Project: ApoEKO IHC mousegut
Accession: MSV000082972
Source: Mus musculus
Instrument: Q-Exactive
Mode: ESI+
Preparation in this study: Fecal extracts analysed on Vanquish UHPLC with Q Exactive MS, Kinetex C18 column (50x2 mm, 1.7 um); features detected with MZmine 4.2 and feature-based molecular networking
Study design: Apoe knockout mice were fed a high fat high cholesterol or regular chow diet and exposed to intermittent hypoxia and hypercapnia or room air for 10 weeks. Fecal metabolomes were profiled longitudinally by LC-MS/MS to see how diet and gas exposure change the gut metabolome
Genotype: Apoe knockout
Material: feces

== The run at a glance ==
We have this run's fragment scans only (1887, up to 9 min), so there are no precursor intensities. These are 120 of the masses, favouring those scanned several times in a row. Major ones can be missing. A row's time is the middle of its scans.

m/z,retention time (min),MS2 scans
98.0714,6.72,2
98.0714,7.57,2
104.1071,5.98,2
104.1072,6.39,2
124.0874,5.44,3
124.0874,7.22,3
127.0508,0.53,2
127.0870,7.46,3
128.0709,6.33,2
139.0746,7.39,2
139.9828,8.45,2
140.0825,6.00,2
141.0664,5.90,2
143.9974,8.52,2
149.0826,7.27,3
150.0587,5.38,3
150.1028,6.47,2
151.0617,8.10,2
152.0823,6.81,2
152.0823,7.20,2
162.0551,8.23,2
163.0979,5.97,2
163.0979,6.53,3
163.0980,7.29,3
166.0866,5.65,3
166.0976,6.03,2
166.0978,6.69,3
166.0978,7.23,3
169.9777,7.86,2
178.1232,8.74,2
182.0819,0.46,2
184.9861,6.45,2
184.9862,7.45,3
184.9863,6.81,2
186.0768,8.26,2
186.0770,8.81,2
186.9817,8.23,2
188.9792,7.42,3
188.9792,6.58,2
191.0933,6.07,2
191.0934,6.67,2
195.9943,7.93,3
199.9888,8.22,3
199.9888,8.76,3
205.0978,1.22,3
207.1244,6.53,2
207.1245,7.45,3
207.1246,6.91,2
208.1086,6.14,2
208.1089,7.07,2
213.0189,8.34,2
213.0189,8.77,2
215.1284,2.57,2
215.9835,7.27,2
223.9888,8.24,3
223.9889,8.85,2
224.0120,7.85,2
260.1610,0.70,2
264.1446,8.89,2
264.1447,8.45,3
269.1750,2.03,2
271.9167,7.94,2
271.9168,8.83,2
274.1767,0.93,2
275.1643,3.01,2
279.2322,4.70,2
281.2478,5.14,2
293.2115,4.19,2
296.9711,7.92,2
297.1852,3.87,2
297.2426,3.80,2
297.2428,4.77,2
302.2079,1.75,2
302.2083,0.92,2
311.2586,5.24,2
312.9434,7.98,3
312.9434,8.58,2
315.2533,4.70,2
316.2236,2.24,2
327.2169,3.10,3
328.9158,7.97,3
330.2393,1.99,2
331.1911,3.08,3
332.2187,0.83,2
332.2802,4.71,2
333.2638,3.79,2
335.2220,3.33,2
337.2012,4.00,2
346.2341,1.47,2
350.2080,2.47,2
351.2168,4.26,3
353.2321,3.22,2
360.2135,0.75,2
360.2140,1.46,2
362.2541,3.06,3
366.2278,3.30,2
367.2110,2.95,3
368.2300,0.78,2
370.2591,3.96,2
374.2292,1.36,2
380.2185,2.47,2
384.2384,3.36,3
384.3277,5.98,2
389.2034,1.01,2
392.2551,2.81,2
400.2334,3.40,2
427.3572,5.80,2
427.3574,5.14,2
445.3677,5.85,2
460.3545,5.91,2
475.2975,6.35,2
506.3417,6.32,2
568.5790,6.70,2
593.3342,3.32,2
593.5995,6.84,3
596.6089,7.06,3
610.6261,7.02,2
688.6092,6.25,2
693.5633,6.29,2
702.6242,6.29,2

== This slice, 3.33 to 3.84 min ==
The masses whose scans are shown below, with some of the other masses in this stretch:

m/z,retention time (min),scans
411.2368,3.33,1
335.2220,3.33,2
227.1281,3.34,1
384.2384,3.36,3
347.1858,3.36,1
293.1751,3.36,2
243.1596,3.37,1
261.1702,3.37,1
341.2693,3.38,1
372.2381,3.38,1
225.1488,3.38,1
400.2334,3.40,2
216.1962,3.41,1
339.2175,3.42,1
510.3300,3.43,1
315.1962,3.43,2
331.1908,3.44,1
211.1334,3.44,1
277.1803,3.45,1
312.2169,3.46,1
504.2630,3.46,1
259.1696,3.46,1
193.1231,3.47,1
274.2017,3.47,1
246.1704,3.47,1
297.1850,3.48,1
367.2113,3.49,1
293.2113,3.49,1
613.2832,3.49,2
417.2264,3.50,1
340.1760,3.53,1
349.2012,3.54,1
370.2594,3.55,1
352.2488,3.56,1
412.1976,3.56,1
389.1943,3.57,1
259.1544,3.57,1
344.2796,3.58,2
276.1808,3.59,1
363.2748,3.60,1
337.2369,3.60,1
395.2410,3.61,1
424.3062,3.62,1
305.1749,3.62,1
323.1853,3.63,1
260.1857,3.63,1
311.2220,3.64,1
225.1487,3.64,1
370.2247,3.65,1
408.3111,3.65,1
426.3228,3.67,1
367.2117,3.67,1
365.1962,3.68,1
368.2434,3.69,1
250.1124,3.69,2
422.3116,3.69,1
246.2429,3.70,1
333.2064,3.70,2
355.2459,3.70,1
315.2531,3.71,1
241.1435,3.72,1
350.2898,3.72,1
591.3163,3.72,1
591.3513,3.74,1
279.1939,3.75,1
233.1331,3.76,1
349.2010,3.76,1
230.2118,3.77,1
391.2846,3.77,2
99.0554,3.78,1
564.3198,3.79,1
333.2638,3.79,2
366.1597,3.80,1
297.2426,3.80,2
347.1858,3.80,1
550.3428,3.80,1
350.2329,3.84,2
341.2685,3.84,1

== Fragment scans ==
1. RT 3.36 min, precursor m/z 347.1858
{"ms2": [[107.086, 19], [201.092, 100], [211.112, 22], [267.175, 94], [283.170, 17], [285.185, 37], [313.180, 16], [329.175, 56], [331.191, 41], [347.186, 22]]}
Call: Composition C20H27O5+; not identified further.
Fragment ions:
  107.086: C8H11+
  201.092: C13H13O2+
  211.112: C15H15O+
  267.175: C19H23O+ (CH4O4 lost)
  283.170: C19H23O2+ (CH2O2 + H2O lost)
  285.185: C19H25O2+ (CH2O3 lost)
  329.175: C20H25O4+ (H2O lost)
  347.186: C20H27O5+ precursor

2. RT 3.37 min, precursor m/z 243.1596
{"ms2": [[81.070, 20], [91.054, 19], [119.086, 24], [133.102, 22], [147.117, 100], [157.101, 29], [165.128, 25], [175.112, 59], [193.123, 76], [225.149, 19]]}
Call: Formula C13H22O4 ([M+H]+), rings plus double bonds: 3. No structure assigned.
Fragment ions:
  81.070: C6H9+
  91.054: C7H7+
  119.086: C9H11+
  133.102: C10H13+
  147.117: C11H15+
  157.101: C12H13+
  165.128: C11H17O+ (C2H6O3 lost)
  175.112: C12H15O+
  193.123: C12H17O2+
  225.149: C13H21O3+ (H2O lost)

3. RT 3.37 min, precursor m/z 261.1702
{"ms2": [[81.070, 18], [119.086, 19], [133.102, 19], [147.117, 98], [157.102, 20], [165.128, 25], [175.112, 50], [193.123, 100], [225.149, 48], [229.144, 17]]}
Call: Ion C13H25O5+, likely [M+H]+ of C13H24O5; structure open.
Fragment ions:
  81.070: C6H9+
  119.086: C9H11+
  133.102: C10H13+
  147.117: C11H15+
  157.102: C12H13+
  165.128: C11H17O+
  175.112: C12H15O+
  193.123: C12H17O2+
  225.149: C13H21O3+ (2 H2O lost)
  229.144: C12H21O4+ (CH4O lost)
Structure candidates for C13H24O5 [M+H]+, most likely first:
  0.08 COC(=O)CCCCCCCCC(O)CC(=O)O (in silico)
  0.04 3-methoxydodecanedioic acid, COC(CCCCCCCCC(=O)O)CC(=O)O
  0.88 not listed

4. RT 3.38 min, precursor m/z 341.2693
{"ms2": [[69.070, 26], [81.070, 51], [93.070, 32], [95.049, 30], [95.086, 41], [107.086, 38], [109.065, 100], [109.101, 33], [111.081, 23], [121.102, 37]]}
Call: Composition C20H37O4+; not identified further.
Fragment ions:
  69.070: C5H9+
  81.070: C6H9+
  93.070: C7H9+
  95.049: C6H7O+
  95.086: C7H11+
  107.086: C8H11+
  109.065: C7H9O+
  109.101: C8H13+
  111.081: C7H11O+
  121.102: C9H13+

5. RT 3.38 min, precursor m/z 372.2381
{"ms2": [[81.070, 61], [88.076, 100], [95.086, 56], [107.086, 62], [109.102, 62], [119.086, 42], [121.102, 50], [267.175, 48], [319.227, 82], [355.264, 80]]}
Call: Ion formula probably C19H34NO6+.
Fragment ions:
  81.070: C6H9+
  88.076: C4H10NO+
  95.086: C7H11+
  107.086: C8H11+
  109.102: C8H13+
  119.086: C9H11+
  121.102: C9H13+

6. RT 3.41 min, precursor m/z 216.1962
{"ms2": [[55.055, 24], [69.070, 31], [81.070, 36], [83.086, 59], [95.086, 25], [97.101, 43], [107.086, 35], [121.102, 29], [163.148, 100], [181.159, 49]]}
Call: Composition C12H26NO2+; not identified further. Class: Fatty Acyls.
Fragment ions:
  55.055: C4H7+
  69.070: C5H9+
  81.070: C6H9+
  83.086: C6H11+
  95.086: C7H11+
  97.101: C7H13+
  107.086: C8H11+
  121.102: C9H13+
  163.148: C12H19+ (2 H2O + NH3 lost)
  181.159: C12H21O+ (H2O + NH3 lost)

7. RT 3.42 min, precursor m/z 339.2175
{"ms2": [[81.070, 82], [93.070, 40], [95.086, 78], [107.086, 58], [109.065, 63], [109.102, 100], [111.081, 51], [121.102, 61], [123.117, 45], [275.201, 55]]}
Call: Precursor loses CH2O2 + H2O to 275.201. Ranked ion formulas (unconfirmed): C19H31O5+, score 0.87. If C19H31O5+: fragment formulas: 275.201 C18H27O2+, 123.117 C9H15+, 121.102 C9H13+, 111.081 C7H11O+, 109.102 C8H13+, 109.065 C7H9O+, 107.086 C8H11+, 95.086 C7H11+, 93.070 C7H9+, 81.070 C6H9+.

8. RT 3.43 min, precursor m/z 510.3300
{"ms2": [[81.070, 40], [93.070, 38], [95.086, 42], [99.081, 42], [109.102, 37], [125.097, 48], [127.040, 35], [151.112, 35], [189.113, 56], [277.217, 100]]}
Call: Composition C24H48NO10+; not identified further.
Fragment ions:
  81.070: C6H9+
  93.070: C7H9+
  95.086: C7H11+
  99.081: C6H11O+
  109.102: C8H13+
  125.097: C8H13O+
  127.040: C6H7O3+
  151.112: C10H15O+
  189.113: C9H17O4+
  277.217: C18H29O2+

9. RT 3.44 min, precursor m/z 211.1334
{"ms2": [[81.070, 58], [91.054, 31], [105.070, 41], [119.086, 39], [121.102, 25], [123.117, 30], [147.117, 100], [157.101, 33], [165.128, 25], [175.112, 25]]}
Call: A weak lead: FA 12:2;O2, C12H20O4, [M+H-H2O]+.
Fragment ions:
  81.070: C6H9+
  91.054: C7H7+
  105.070: C8H9+
  119.086: C9H11+ (C3H8O3 lost)
  121.102: C9H13+ (C3H6O3 lost)
  123.117: C9H15+ (C3H4O3 lost)
  147.117: C11H15+ (CH2O2 + H2O lost)
  157.101: C12H13+ (3 H2O lost)
  165.128: C11H17O+ (CH2O2 lost)
  175.112: C12H15O+ (2 H2O lost)

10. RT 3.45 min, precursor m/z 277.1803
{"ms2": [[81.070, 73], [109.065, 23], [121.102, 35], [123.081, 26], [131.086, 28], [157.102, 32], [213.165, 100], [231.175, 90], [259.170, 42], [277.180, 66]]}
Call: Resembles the [M+H-H2O]+ spectrum of a known compound (C=C1CCC2C(C)(C(=O)O)CCCC2(C)C1CCC(=CCO)CO, m/z 319.2268); the precursor differs by -C3H6. Ion formula C17H25O3+. The formula is firmer than the structure.
Fragment ions:
  81.070: C6H9+
  109.065: C7H9O+
  121.102: C9H13+
  123.081: C8H11O+
  131.086: C10H11+
  157.102: C12H13+
  213.165: C16H21+ (CH2O2 + H2O lost)
  231.175: C16H23O+ (CH2O2 lost)
  259.170: C17H23O2+ (H2O lost)
  277.180: C17H25O3+ precursor

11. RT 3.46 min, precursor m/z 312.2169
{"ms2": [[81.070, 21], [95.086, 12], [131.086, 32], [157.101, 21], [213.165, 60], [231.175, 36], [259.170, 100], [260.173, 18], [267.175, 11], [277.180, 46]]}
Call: Ion C17H30NO4+, likely [M+NH4]+ of C17H26O4; structure open.
Fragment ions:
  81.070: C6H9+
  95.086: C7H11+
  131.086: C10H11+
  157.101: C12H13+
  213.165: C16H21+
  231.175: C16H23O+
  259.170: C17H23O2+ (2 H2O + NH3 lost)
  277.180: C17H25O3+ (H2O + NH3 lost)

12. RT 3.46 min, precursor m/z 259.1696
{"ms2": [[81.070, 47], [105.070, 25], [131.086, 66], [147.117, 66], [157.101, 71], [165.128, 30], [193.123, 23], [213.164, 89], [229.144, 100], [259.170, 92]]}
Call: Elutes with scan 11, and together they fit one molecule, C17H26O4, as [M+NH4]+ there and [M+H-2H2O]+ here. That would make the ion C17H23O2+.
Fragment ions:
  81.070: C6H9+
  105.070: C8H9+
  131.086: C10H11+
  147.117: C11H15+
  157.101: C12H13+
  165.128: C11H17O+ (C6H6O lost)
  193.123: C12H17O2+ (C5H6 lost)
  213.164: C16H21+ (CH2O2 lost)
  259.170: C17H23O2+ precursor
Structure candidates for C17H22O2 [M+H]+, most likely first:
  0.14 CC1(C(=O)O)CCCC2(C)c3ccccc3CCC12
  0.86 not listed

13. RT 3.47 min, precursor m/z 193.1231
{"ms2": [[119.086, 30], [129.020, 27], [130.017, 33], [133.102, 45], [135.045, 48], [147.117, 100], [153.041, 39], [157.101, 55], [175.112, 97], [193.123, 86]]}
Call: Appears at about the same time as scan 9, and together they fit one molecule, C12H20O4, as [M+H-H2O]+ there and [M+H-2H2O]+ here. So this ion is probably C12H17O2+.
Fragment ions:
  119.086: C9H11+ (C3H6O2 lost)
  133.102: C10H13+ (C2H4O2 lost)
  135.045: C8H7O2+ (C4H10 lost)
  147.117: C11H15+ (CH2O2 lost)
  157.101: C12H13+ (2 H2O lost)
  175.112: C12H15O+ (H2O lost)
  193.123: C12H17O2+ precursor

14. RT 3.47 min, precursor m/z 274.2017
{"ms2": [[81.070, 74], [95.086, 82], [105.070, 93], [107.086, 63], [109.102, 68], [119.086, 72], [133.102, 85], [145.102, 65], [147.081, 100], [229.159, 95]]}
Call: Small ions: 109.102 C8H13+, 95.086 C7H11+, 81.070 C6H9+.

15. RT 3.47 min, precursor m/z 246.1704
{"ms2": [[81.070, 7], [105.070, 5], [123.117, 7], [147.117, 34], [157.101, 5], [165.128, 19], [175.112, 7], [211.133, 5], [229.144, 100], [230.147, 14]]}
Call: Elutes with scan 9, and together they fit one molecule, C12H20O4, as [M+H-H2O]+ there and [M+NH4]+ here. That would make the ion C12H24NO4+.
Fragment ions:
  81.070: C6H9+
  105.070: C8H9+
  123.117: C9H15+
  147.117: C11H15+
  157.101: C12H13+
  165.128: C11H17O+
  175.112: C12H15O+
  211.133: C12H19O3+ (H2O + NH3 lost)
  229.144: C12H21O4+ (NH3 lost)

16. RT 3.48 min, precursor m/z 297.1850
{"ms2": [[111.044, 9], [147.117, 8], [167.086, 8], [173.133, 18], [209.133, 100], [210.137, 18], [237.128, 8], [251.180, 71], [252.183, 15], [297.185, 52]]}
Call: Composition C20H25O2+; not identified further.
Fragment ions:
  111.044: C6H7O2+
  147.117: C11H15+
  167.086: C13H11+
  173.133: C13H17+
  209.133: C16H17+ (C4H8O2 lost)
  237.128: C17H17O+ (C3H8O lost)
  251.180: C19H23+ (CH2O2 lost)
  297.185: C20H25O2+ precursor

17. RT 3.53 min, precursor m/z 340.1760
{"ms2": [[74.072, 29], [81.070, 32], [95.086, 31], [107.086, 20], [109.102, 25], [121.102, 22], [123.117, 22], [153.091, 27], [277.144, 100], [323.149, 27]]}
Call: Ion C17H26NO6+, likely [M+NH4]+ of C17H22O6; structure open.
Fragment ions:
  81.070: C6H9+
  95.086: C7H11+
  107.086: C8H11+
  109.102: C8H13+
  121.102: C9H13+
  123.117: C9H15+
  153.091: C9H13O2+
  277.144: C16H21O4+ (CH5NO2 lost)
  323.149: C17H23O6+ (NH3 lost)

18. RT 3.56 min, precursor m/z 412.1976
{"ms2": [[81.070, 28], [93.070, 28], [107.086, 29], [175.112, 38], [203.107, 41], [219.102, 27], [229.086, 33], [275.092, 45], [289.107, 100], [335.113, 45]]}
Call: Small ions: 107.086 C8H11+, 93.070 C7H9+, 81.070 C6H9+.

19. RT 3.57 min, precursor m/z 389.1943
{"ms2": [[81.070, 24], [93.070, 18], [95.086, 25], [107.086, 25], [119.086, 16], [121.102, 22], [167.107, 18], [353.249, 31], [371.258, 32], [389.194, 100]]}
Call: Ion formula probably C20H30NaO6+. Another ion of the same compound would help confirm this.
Fragment ions:
  81.070: C6H9+
  93.070: C7H9+
  95.086: C7H11+
  107.086: C8H11+
  119.086: C9H11+
  121.102: C9H13+
  167.107: C10H15O2+
  389.194: C20H30NaO6+ precursor

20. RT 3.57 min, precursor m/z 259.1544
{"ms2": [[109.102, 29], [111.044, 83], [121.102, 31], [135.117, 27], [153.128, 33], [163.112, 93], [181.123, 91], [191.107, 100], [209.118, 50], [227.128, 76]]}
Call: Ion C13H23O5+, likely [M+H]+ of C13H22O5; structure open.
Fragment ions:
  109.102: C8H13+
  111.044: C6H7O2+
  121.102: C9H13+
  135.117: C10H15+
  153.128: C10H17O+
  163.112: C11H15O+
  181.123: C11H17O2+ (C2H6O3 lost)
  191.107: C12H15O2+
  209.118: C12H17O3+
  227.128: C12H19O4+ (CH4O lost)

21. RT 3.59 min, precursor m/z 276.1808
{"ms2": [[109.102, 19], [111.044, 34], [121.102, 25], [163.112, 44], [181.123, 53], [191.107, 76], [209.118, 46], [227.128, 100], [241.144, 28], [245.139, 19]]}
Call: Comes out with scan 20, and together they fit one molecule, C13H22O5, as [M+H]+ there and [M+NH4]+ here. That would make the ion C13H26NO5+.
Fragment ions:
  109.102: C8H13+
  111.044: C6H7O2+
  121.102: C9H13+
  163.112: C11H15O+
  181.123: C11H17O2+
  191.107: C12H15O2+
  209.118: C12H17O3+
  227.128: C12H19O4+
  241.144: C13H21O4+ (H2O + NH3 lost)
  245.139: C12H21O5+ (CH5N lost)

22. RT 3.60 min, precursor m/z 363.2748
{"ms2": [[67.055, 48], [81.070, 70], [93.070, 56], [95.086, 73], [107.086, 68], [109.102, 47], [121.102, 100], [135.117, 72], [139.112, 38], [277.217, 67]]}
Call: Ion C19H39O6+, likely [M+H]+ of C19H38O6; structure open. Class: Fatty Acyls.
Fragment ions:
  67.055: C5H7+
  81.070: C6H9+
  93.070: C7H9+
  95.086: C7H11+
  107.086: C8H11+
  109.102: C8H13+
  121.102: C9H13+
  135.117: C10H15+
  139.112: C9H15O+
  277.217: C18H29O2+

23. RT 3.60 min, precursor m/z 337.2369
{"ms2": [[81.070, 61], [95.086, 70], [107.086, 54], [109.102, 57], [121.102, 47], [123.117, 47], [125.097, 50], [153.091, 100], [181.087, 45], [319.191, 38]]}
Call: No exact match. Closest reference: FA 18:3;O2 ([M+H-H2O]+ 293.2111), shifted by +44.0262 (+C2H4O). Ion formula C20H33O4+. Treat the relationship as a lead only.
Fragment ions:
  81.070: C6H9+
  95.086: C7H11+
  107.086: C8H11+
  109.102: C8H13+
  121.102: C9H13+
  123.117: C9H15+
  125.097: C8H13O+
  153.091: C9H13O2+

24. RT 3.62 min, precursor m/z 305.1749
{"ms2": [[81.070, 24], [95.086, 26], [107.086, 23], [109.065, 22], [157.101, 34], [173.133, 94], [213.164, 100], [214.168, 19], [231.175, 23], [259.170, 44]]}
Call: Composition C18H25O4+; not identified further. Another ion of the same compound would help confirm this.
Fragment ions:
  81.070: C6H9+
  95.086: C7H11+
  107.086: C8H11+
  109.065: C7H9O+
  157.101: C12H13+
  173.133: C13H17+
  213.164: C16H21+ (C2H4O4 lost)
  231.175: C16H23O+ (C2H2O3 lost)
  259.170: C17H23O2+ (CH2O2 lost)

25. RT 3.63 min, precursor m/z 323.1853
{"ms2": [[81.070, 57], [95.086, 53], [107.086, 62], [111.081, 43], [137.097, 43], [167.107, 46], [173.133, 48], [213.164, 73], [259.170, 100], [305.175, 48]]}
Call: Ion C18H27O5+, likely [M+H]+ of C18H26O5; structure open.
Fragment ions:
  81.070: C6H9+
  95.086: C7H11+
  107.086: C8H11+
  111.081: C7H11O+
  137.097: C9H13O+
  167.107: C10H15O2+
  173.133: C13H17+
  213.164: C16H21+
  259.170: C17H23O2+ (CH2O2 + H2O lost)
  305.175: C18H25O4+ (H2O lost)

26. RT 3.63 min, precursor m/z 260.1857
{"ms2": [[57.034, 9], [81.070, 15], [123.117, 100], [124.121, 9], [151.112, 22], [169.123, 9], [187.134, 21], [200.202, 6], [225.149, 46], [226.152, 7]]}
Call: Ion C13H26NO4+, likely [M+NH4]+ of C13H22O4; structure open.
Fragment ions:
  57.034: C3H5O+
  81.070: C6H9+
  123.117: C9H15+
  151.112: C10H15O+
  169.123: C10H17O2+ (C3H9NO2 lost)
  187.134: C10H19O3+ (C3H7NO lost)
  225.149: C13H21O3+ (H2O + NH3 lost)

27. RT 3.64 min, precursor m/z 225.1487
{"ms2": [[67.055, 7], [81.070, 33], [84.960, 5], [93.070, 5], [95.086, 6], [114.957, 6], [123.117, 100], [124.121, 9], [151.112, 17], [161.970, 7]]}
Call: Comes out with scan 26, and together they fit one molecule, C13H22O4, as [M+NH4]+ there and [M+H-H2O]+ here. So this ion is probably C13H21O3+.
Fragment ions:
  67.055: C5H7+
  81.070: C6H9+
  93.070: C7H9+
  95.086: C7H11+
  123.117: C9H15+
  151.112: C10H15O+ (C3H6O2 lost)

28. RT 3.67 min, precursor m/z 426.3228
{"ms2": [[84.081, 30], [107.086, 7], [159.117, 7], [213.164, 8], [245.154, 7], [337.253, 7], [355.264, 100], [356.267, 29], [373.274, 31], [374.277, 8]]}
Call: Composition C24H44NO5+; not identified further. Class: Steroids and steroid derivatives.
Fragment ions:
  107.086: C8H11+
  159.117: C12H15+
  213.164: C16H21+
  337.253: C24H33O+
  355.264: C24H35O2+
  373.274: C24H37O3+ (2 H2O + NH3 lost)

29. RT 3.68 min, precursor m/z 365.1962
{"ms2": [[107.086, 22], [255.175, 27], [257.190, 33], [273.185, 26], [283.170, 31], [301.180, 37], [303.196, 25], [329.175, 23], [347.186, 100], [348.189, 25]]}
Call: Ion C20H29O6+, likely [M+H]+ of C20H28O6; structure open.
Fragment ions:
  107.086: C8H11+
  255.175: C18H23O+
  257.190: C18H25O+
  273.185: C18H25O2+ (C2H4O4 lost)
  283.170: C19H23O2+
  301.180: C19H25O3+ (CH2O2 + H2O lost)
  303.196: C19H27O3+ (CH2O3 lost)
  329.175: C20H25O4+ (2 H2O lost)
  347.186: C20H27O5+ (H2O lost)

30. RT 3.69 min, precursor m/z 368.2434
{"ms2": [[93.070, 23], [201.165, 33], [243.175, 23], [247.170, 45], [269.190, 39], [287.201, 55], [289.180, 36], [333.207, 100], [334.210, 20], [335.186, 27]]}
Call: Ion C20H34NO5+, likely [M+NH4]+ of C20H30O5; structure open.
Fragment ions:
  93.070: C7H9+
  201.165: C15H21+
  243.175: C17H23O+
  247.170: C16H23O2+
  269.190: C19H25O+
  287.201: C19H27O2+
  289.180: C18H25O3+
  333.207: C20H29O4+ (H2O + NH3 lost)
Structure candidates for C20H30O5 [M+NH4]+, most likely first:
  0.10 CC1C(=O)C23CC(O)C4C(C)(C(=O)O)CCCC4(C)C2(O)CCC1C3
  0.05 Oryzalic acid A, CC(C)(C(=O)O)C1CCC23CC(CCC2C1(C)CC(=O)O)C1(C)OC31
  0.04 CC1C(=O)C23CCC4C(C)(C(=O)O)CCCC4(C)C2(O)CC(O)C1C3
  0.04 CC1(C(=O)O)CCCC2(C)C1CCC13OC1C1(C(C)(C)O)OC1CC23
  0.77 not listed

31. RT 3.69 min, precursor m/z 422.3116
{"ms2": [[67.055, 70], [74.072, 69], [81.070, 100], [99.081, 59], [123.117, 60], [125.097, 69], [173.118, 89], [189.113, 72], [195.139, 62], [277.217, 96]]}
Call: Composition C21H44NO7+; not identified further. Class: Fatty Acyls.
Fragment ions:
  67.055: C5H7+
  81.070: C6H9+
  99.081: C6H11O+
  123.117: C9H15+
  125.097: C8H13O+
  173.118: C9H17O3+
  189.113: C9H17O4+
  195.139: C12H19O2+
  277.217: C18H29O2+

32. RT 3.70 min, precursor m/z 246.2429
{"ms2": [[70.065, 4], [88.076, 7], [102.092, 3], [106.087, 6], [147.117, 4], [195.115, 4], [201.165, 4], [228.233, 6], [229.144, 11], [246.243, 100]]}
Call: Ion formula probably C14H32NO2+.

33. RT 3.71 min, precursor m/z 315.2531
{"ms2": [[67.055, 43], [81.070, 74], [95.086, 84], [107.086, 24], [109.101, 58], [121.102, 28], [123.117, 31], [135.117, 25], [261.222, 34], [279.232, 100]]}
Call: Ion C18H35O4+, likely [M+H]+ of C18H34O4; structure open.
Fragment ions:
  67.055: C5H7+
  81.070: C6H9+
  95.086: C7H11+
  107.086: C8H11+
  109.101: C8H13+
  121.102: C9H13+
  123.117: C9H15+
  135.117: C10H15+
  261.222: C18H29O+ (3 H2O lost)
  279.232: C18H31O2+ (2 H2O lost)
Structure candidates for C18H34O4 [M+H]+, most likely first:
  0.10 18-hydroxy-(9,10)-epoxy-octadecanoate, O=C(O)CCCCCCCC1OC1CCCCCCCCO
  0.90 not listed

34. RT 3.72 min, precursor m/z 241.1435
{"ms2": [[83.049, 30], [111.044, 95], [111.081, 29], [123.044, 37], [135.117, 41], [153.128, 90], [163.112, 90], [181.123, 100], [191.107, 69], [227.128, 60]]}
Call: Ion C13H21O4+, likely [M+H]+ of C13H20O4; structure open.
Fragment ions:
  83.049: C5H7O+
  111.044: C6H7O2+
  111.081: C7H11O+
  123.044: C7H7O2+
  135.117: C10H15+
  153.128: C10H17O+ (C3H4O3 lost)
  163.112: C11H15O+ (C2H6O3 lost)
  181.123: C11H17O2+ (C2H4O2 lost)
  191.107: C12H15O2+
  227.128: C12H19O4+ (CH2 lost)
Structure candidates for C13H20O4 [M+H]+, most likely first:
  0.09 methyl 7-(3-hydroxy-5-oxocyclopenten-1-yl)heptanoate, COC(=O)CCCCCCC1=CC(O)CC1=O
  0.09 methyl 7-(2,5-dioxocyclopentyl)heptanoate, COC(=O)CCCCCCC1C(=O)CCC1=O
  0.04 methyl 7-(2-methyl-5-oxo-2H-furan-4-yl)heptanoate, COC(=O)CCCCCCC1=CC(C)OC1=O
  0.04 methyl 7-(4-hydroxy-5-oxocyclopenten-1-yl)heptanoate, COC(=O)CCCCCCC1=CCC(O)C1=O
  0.74 not listed

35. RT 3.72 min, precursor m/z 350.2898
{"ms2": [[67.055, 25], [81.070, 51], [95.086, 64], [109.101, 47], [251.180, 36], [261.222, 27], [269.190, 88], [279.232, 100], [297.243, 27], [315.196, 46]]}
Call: Ion C18H40NO5+, likely [M+NH4]+ of C18H36O5; structure open.
Fragment ions:
  67.055: C5H7+
  81.070: C6H9+
  95.086: C7H11+
  109.101: C8H13+
  261.222: C18H29O+
  279.232: C18H31O2+
  297.243: C18H33O3+ (2 H2O + NH3 lost)
Structure candidates for C18H36O5 [M+NH4]+, most likely first:
  0.19 Isophloionolic acid, O=C(O)CCCCCCCC(O)C(O)CCCCCCCCO
  0.81 not listed

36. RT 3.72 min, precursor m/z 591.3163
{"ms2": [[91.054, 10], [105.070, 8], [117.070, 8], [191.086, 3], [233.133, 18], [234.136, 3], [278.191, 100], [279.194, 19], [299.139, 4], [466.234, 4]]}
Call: Small ions: 117.070 C9H9+, 105.070 C8H9+, 91.054 C7H7+.

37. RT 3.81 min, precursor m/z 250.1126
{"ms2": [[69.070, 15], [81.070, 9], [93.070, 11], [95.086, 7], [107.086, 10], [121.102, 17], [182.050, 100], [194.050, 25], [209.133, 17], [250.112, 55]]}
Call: Ion C11H16N5S+, likely [M+H]+ of C11H15N5S; structure open.
Fragment ions:
  69.070: C5H9+
  81.070: C6H9+
  93.070: C7H9+
  95.086: C7H11+
  107.086: C8H11+
  182.050: C6H8N5S+ (C5H8 lost)
  194.050: C7H8N5S+ (C4H8 lost)
  250.112: C11H16N5S+ precursor
Structure candidates for C11H15N5S [M+H]+, most likely first:
  0.15 N-(3-methylbut-2-enyl)-2-methylsulfanyl-7H-purin-6-amine, CSc1nc(NCC=C(C)C)c2[nH]cnc2n1
  0.04 N-(3-methylbut-3-enyl)-2-methylsulfanyl-7H-purin-6-amine, C=C(C)CCNc1nc(SC)nc2nc[nH]c12
  0.81 not listed

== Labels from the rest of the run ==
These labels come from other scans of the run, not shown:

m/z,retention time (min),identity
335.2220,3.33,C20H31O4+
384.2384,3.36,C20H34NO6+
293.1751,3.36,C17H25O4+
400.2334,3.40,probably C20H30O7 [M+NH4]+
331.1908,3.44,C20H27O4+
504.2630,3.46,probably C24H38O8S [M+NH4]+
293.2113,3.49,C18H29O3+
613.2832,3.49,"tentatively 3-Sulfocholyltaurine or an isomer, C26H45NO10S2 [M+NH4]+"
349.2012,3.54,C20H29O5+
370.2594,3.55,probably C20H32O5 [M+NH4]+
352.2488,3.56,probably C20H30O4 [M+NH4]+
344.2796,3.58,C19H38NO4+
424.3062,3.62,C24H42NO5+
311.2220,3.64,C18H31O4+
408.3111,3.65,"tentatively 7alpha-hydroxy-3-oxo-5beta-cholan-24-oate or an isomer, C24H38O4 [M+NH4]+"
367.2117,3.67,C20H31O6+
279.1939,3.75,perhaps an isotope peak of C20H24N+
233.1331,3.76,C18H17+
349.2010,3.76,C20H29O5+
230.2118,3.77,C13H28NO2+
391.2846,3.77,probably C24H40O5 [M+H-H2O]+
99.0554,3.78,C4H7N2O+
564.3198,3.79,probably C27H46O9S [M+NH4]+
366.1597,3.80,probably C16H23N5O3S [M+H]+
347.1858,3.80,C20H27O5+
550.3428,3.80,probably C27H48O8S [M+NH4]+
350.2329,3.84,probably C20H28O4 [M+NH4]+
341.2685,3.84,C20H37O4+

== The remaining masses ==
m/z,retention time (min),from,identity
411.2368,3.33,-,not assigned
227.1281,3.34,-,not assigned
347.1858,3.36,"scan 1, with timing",probably [M+H-2H2O]+ of the molecule that gives 400.2334 (C20H30O7)
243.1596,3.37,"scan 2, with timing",probably [M+H-H2O]+ of the molecule that gives 261.1702 (C13H24O5)
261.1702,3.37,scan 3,probably C13H24O5 [M+H]+
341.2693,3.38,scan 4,C20H37O4+
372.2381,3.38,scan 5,tentatively C19H34NO6+
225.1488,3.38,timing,probably [M+H-2H2O]+ of the molecule that gives 261.1702 (C13H24O5)
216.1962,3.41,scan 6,C12H26NO2+
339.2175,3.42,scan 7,not assigned
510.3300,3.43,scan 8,C24H48NO10+
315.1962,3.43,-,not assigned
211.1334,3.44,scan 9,"tentatively FA 12:2;O2, C12H20O4 [M+H-H2O]+"
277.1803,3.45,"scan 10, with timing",probably [M+H-H2O]+ of the molecule that gives 312.2169 (C17H26O4)
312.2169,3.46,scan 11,probably C17H26O4 [M+NH4]+
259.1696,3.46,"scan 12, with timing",probably [M+H-2H2O]+ of the molecule that gives 312.2169 (C17H26O4)
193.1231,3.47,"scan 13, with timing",probably [M+H-2H2O]+ of the molecule that gives 211.1334 (tentatively FA 12:2;O2)
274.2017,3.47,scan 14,not assigned
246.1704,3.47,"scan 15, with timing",probably [M+NH4]+ of the molecule that gives 211.1334 (tentatively FA 12:2;O2)
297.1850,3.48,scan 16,C20H25O2+
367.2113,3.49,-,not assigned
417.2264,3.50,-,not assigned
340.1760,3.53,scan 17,probably C17H22O6 [M+NH4]+
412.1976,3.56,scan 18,not assigned
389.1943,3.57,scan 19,tentatively C20H30NaO6+
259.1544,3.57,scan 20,probably C13H22O5 [M+H]+
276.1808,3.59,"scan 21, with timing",probably [M+NH4]+ of the molecule that gives 259.1544 (C13H22O5)
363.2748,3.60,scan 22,probably C19H38O6 [M+H]+
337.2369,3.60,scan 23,C20H33O4+
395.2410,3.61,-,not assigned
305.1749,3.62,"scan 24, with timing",probably [M+H-H2O]+ of the molecule that gives 323.1853 (C18H26O5)
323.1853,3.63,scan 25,probably C18H26O5 [M+H]+
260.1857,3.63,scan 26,probably C13H22O4 [M+NH4]+
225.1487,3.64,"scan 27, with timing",probably [M+H-H2O]+ of the molecule that gives 260.1857 (C13H22O4)
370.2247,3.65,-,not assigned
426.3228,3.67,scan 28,C24H44NO5+
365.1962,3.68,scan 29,probably C20H28O6 [M+H]+
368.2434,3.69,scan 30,probably C20H30O5 [M+NH4]+
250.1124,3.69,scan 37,probably C11H15N5S [M+H]+
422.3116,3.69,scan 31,C21H44NO7+
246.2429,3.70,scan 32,tentatively C14H32NO2+
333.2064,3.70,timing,probably [M+H-H2O]+ of the molecule that gives 368.2434 (C20H30O5)
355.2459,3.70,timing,probably [M+Na]+ of the molecule that gives 350.2898 (C18H36O5)
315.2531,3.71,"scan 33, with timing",probably [M+H-H2O]+ of the molecule that gives 350.2898 (C18H36O5)
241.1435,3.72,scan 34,probably C13H20O4 [M+H]+
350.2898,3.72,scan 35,probably C18H36O5 [M+NH4]+
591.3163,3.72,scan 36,not assigned
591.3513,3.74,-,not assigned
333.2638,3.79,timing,probably [M+H]+ of the molecule that gives 350.2898 (C18H36O5)
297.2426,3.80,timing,probably [M+H-2H2O]+ of the molecule that gives 350.2898 (C18H36O5)

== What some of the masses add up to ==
- At 3.37 min, 3 masses probably come from one molecule, C13H24O5: 261.1702 [M+H]+, 243.1596 [M+H-H2O]+ and 225.1488 [M+H-2H2O]+.
- At 3.40 min, 2 masses probably come from one molecule, C20H30O7: 400.2334 [M+NH4]+ and 347.1858 [M+H-2H2O]+.
- At 3.44 min, 3 masses probably come from one molecule, tentatively FA 12:2;O2 (C12H20O4): 211.1334 [M+H-H2O]+, 246.1704 [M+NH4]+ and 193.1231 [M+H-2H2O]+.
- At 3.46 min, 3 masses probably come from one molecule, C17H26O4: 312.2169 [M+NH4]+, 277.1803 [M+H-H2O]+ and 259.1696 [M+H-2H2O]+.
- At 3.57 min, 2 masses probably come from one molecule, C13H22O5: 259.1544 [M+H]+ and 276.1808 [M+NH4]+.
- At 3.63 min, 2 masses probably come from one molecule, C18H26O5: 323.1853 [M+H]+ and 305.1749 [M+H-H2O]+.
- At 3.63 min, 2 masses probably come from one molecule, C13H22O4: 260.1857 [M+NH4]+ and 225.1487 [M+H-H2O]+.
- At 3.69 min, 2 masses probably come from one molecule, C20H30O5: 368.2434 [M+NH4]+ and 333.2064 [M+H-H2O]+.
- At 3.72 min, 5 masses probably come from one molecule, C18H36O5: 350.2898 [M+NH4]+, 333.2638 [M+H]+, 355.2459 [M+Na]+, 315.2531 [M+H-H2O]+ and 297.2426 [M+H-2H2O]+.